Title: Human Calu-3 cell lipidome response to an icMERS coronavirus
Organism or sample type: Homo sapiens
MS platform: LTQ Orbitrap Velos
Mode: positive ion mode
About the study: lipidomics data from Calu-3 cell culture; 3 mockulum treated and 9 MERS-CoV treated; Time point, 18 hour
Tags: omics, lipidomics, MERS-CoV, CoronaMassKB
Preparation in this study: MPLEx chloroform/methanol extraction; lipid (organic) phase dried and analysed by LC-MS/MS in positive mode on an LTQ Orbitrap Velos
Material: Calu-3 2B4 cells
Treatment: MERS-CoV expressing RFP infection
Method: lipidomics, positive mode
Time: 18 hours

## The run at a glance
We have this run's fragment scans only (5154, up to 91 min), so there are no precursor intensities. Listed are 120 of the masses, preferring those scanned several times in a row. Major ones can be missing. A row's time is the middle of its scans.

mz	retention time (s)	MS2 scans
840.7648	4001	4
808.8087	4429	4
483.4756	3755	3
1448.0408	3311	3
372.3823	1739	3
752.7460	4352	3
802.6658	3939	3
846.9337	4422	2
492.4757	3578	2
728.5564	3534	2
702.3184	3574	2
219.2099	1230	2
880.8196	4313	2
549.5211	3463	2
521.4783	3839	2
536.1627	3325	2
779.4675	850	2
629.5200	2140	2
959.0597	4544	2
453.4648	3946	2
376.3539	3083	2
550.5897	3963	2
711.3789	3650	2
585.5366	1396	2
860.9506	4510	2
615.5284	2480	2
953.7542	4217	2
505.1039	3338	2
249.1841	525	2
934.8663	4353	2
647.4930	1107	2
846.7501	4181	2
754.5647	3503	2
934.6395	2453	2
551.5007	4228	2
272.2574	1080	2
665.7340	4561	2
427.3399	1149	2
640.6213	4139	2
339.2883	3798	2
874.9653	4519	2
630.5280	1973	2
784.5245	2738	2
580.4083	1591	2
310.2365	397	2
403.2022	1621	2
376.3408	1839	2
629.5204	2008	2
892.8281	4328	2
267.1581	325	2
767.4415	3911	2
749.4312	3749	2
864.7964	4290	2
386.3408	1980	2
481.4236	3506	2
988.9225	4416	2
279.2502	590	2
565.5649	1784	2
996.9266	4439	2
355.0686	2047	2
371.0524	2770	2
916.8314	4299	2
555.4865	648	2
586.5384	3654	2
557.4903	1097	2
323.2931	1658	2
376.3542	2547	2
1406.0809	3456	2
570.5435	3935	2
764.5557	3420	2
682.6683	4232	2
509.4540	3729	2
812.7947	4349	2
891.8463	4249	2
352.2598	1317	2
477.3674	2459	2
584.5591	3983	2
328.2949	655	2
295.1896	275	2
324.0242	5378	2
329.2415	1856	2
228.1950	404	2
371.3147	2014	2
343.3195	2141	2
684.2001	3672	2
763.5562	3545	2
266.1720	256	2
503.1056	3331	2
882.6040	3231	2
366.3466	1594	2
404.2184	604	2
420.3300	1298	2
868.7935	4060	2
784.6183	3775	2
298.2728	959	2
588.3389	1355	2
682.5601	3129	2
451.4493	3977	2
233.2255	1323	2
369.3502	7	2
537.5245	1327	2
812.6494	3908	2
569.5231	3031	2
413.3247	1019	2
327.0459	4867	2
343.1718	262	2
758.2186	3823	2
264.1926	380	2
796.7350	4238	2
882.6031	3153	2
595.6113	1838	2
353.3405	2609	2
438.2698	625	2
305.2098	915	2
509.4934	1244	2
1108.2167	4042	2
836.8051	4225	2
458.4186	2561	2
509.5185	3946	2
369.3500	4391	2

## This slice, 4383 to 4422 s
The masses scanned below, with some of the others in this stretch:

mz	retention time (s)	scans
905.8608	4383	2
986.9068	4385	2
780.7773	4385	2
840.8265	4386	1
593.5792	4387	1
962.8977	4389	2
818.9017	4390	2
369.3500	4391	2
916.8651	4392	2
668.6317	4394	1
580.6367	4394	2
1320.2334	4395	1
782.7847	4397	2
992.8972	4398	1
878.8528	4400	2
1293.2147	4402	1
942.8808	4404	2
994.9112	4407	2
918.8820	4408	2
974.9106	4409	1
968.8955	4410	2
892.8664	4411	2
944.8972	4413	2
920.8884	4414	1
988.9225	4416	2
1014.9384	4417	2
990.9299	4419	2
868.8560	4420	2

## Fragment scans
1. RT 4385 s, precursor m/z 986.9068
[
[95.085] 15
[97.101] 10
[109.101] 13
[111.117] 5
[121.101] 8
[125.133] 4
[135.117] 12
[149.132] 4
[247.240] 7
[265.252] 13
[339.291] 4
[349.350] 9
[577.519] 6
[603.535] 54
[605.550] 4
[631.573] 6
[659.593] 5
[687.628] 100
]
Lipid: TG 60:3 (C63H116O6, [M+NH4]+).
Fragment ions: 687.628: C45H83O4+ | 603.535: C39H71O4+ | 577.519: C37H69O4+ | 265.252: C18H33O+ | 149.132: C11H17+ | 135.117: C10H15+ | 121.101: C9H13+ | 111.117: C8H15+ | 109.101: C8H13+ | 97.101: C7H13+ | 95.085: C7H11+

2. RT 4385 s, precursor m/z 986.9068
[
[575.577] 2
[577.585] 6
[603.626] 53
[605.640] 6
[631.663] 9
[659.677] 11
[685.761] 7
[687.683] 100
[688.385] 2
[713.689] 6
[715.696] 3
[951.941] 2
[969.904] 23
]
Composition C63H120NO6+; not identified further. This scan alone may not settle the call.

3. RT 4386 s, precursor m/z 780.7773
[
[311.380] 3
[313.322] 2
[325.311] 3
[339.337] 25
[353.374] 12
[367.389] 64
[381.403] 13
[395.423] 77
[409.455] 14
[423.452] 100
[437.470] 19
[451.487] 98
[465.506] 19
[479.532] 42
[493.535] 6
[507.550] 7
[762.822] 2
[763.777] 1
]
Ion formula probably C50H102NO4+.

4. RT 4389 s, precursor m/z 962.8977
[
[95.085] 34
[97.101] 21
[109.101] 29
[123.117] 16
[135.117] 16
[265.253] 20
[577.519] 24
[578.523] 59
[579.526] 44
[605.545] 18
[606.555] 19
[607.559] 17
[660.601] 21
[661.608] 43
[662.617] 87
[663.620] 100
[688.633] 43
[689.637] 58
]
Ion formula probably C61H118NO6+. The selected precursor is its M+2 isotope peak.

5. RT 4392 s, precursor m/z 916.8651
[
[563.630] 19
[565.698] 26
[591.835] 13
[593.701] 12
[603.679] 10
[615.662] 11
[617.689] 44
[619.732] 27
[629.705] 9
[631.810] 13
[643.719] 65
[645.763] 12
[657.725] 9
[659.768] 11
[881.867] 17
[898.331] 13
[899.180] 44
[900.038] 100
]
Ion formula probably C59H114NO5+. This scan alone may not settle the call.

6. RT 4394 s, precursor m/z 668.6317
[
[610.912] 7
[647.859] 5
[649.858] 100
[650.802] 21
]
Composition C45H82NO2+; not identified further. This scan alone may not settle the call.

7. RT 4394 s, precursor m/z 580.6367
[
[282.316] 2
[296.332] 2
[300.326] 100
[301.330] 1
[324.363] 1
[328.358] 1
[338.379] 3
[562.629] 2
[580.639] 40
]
Composition C39H82NO+; not identified further. Estimated probability 0.96.
Fragment ions: 580.639: precursor | 300.326: C19H42NO+

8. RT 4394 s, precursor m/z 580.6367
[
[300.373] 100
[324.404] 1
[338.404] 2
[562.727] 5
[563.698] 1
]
Composition C39H82NO+; not identified further. This scan alone may not settle the call. Much of the strong signal is not assigned to this ion.

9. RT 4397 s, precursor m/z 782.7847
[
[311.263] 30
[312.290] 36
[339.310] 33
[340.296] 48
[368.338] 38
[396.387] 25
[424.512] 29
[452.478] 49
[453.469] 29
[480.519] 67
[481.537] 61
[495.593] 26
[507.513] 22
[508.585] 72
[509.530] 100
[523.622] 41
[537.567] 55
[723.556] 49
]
Ion formula probably C50H102NO4+. The selected precursor is its M+2 isotope peak.

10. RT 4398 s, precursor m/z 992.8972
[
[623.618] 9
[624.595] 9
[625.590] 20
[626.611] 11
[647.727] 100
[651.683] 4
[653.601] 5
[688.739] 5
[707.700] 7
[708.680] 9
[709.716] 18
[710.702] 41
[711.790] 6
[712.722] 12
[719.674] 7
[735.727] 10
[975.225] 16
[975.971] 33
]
Ion formula probably C65H118NO5+. This scan alone may not settle the call.

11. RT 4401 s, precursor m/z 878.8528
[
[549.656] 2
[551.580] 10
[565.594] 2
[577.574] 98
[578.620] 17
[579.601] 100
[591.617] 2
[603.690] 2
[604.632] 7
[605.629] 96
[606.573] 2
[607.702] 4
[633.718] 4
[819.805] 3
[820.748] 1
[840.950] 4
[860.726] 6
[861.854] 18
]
Ion formula probably C56H112NO5+. This scan alone may not settle the call.

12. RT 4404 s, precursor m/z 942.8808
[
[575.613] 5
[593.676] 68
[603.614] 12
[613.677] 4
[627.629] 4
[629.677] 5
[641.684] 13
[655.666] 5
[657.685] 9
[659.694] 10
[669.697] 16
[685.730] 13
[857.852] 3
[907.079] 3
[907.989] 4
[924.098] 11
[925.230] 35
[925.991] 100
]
Ion formula probably C61H116NO5+. This scan alone may not settle the call.

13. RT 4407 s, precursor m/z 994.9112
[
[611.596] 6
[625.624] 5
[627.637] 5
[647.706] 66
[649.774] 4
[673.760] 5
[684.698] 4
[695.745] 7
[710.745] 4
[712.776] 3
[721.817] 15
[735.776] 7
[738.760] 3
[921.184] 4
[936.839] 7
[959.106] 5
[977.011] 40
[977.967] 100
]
Ion formula probably C65H120NO5+. This ion alone may not settle the call.

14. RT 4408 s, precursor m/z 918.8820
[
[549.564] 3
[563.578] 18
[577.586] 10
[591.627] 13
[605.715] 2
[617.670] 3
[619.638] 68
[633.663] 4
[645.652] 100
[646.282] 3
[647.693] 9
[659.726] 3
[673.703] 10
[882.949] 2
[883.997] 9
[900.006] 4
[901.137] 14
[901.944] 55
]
Ion formula probably C59H116NO5+. Estimated probability 0.71.
Fragment ions: 645.652: C44H85O2+ | 619.638: C42H83O2+ | 563.578: C38H75O2+

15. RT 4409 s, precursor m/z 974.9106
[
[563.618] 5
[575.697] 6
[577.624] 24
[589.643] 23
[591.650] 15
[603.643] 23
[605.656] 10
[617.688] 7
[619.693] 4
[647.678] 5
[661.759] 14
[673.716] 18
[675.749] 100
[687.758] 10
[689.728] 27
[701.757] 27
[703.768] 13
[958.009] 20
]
Ion formula probably C62H120NO6+. This scan alone may not settle the call.

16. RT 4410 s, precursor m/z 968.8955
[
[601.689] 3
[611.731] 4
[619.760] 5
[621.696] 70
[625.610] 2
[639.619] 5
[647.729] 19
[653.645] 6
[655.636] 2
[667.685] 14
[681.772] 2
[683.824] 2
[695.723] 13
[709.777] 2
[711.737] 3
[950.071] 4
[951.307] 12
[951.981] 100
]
Ion formula probably C63H118NO5+. This scan alone may not settle the call.

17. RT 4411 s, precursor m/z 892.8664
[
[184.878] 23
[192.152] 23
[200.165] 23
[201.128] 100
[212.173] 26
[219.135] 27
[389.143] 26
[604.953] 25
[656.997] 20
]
Ion formula probably C57H114NO5+.

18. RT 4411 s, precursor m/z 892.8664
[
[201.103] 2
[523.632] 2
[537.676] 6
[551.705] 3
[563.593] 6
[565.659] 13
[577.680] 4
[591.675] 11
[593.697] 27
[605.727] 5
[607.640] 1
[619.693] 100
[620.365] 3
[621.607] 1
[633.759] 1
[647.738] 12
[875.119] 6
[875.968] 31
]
Ion formula probably C57H114NO5+. This scan alone may not settle the call.

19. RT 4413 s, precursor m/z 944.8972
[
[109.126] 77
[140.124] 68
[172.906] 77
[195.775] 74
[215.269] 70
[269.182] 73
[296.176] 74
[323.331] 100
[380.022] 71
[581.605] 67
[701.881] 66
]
Ion formula probably C61H118NO5+.

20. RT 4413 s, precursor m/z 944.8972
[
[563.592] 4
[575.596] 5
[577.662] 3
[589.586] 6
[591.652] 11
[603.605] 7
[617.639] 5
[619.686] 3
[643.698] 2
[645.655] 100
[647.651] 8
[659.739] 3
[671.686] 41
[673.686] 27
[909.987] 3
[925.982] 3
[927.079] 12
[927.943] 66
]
Ion formula probably C61H118NO5+.

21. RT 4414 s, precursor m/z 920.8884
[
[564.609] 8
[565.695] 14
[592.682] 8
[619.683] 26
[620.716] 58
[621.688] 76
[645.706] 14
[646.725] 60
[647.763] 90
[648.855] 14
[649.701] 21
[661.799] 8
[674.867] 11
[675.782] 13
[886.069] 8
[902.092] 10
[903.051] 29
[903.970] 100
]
Ion formula probably C59H116NO5+. The selected precursor is its M+2 isotope peak.

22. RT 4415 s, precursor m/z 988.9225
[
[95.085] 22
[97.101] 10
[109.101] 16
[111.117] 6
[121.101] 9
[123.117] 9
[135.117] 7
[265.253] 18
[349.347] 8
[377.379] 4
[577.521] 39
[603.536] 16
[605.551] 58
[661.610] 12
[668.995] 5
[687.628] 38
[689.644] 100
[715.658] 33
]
Level 3: TG 60:2 | C63H118O6 | [M+NH4]+.
Fragment ions: 715.658: C47H87O4+ | 689.644: C45H85O4+ | 687.628: C45H83O4+ | 661.610: C43H81O4+ | 605.551: C39H73O4+ | 603.536: C39H71O4+ | 577.521: C37H69O4+ | 377.379: C26H49O+ | 349.347: C24H45O+ | 265.253: C18H33O+ | 135.117: C10H15+ | 123.117: C9H15+ | 121.101: C9H13+ | 111.117: C8H15+ | 109.101: C8H13+ | 97.101: C7H13+ | 95.085: C7H11+

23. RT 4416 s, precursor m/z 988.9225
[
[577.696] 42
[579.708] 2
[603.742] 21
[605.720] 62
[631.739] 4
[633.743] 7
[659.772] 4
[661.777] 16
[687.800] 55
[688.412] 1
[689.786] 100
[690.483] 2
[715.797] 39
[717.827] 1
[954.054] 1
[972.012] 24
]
Ion formula probably C63H122NO6+.

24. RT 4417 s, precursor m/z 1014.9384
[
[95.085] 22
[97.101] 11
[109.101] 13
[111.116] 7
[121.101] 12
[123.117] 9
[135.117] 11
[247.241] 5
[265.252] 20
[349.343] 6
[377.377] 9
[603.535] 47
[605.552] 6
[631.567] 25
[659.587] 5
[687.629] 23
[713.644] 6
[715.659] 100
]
Level 3: TG 62:3 | C65H120O6 | [M+NH4]+.
Fragment ions: 715.659: C47H87O4+ | 713.644: C47H85O4+ | 687.629: C45H83O4+ | 631.567: C41H75O4+ | 605.552: C39H73O4+ | 603.535: C39H71O4+ | 377.377: C26H49O+ | 265.252: C18H33O+ | 135.117: C10H15+ | 123.117: C9H15+ | 121.101: C9H13+ | 111.116: C8H15+ | 109.101: C8H13+ | 97.101: C7H13+ | 95.085: C7H11+

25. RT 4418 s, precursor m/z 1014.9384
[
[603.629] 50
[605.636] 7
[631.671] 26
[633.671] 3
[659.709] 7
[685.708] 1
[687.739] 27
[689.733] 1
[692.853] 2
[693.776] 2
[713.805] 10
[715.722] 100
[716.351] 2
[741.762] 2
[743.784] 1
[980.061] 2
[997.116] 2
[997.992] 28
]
Ion formula probably C65H124NO6+. Estimated probability 0.89.
Fragment ions: 687.739: C48H95O+ | 659.709: C46H91O+

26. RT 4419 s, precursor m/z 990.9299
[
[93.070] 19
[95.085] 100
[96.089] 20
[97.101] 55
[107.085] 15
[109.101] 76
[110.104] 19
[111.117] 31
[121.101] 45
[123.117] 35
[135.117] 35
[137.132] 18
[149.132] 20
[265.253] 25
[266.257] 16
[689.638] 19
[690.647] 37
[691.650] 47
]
Ion formula probably C63H122NO6+. The selected precursor is its M+2 isotope peak. Estimated probability 0.72.

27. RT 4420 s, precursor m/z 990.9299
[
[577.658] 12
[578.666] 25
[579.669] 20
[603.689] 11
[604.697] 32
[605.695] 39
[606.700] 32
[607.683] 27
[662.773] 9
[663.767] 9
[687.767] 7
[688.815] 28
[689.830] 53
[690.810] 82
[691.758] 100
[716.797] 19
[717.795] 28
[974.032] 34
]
Ion formula probably C63H122NO6+. The selected precursor is its M+2 isotope peak.

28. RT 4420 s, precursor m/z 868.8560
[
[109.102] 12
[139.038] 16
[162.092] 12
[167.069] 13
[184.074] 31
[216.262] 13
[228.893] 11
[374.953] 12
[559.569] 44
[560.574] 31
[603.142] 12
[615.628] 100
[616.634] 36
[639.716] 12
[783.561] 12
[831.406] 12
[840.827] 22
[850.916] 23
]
Precursor loses C2H4 to 840.827. By mass alone: 109.102 C8H13+. No formula scored well. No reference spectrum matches.

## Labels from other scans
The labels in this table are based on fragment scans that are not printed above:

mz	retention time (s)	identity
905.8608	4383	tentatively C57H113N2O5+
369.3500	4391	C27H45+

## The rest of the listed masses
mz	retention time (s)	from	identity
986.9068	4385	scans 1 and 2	TG 60:3, C63H116O6 [M+NH4]+
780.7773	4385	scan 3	tentatively C50H102NO4+
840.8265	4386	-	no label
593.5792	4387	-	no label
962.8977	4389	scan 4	perhaps an isotope peak of C61H118NO6+
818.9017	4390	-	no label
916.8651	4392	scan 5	tentatively C59H114NO5+
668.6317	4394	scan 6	probably C45H82NO2+
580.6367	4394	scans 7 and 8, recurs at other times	C39H82NO+ (perhaps background, or a peak's tail)
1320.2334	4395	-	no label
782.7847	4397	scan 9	perhaps an isotope peak of C50H102NO4+
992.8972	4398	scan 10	tentatively C65H118NO5+
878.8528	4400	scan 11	tentatively C56H112NO5+
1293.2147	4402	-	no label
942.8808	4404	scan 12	tentatively C61H116NO5+
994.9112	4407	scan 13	tentatively C65H120NO5+
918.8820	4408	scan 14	tentatively C59H116NO5+
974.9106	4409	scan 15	tentatively C62H120NO6+
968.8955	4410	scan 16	tentatively C63H118NO5+
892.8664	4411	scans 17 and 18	tentatively C57H114NO5+
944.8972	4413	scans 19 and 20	tentatively C61H118NO5+
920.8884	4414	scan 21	perhaps an isotope peak of C59H116NO5+
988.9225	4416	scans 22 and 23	TG 60:2, C63H118O6 [M+NH4]+
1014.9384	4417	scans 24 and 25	TG 62:3, C65H120O6 [M+NH4]+
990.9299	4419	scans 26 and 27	perhaps an isotope peak of C63H122NO6+
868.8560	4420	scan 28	no label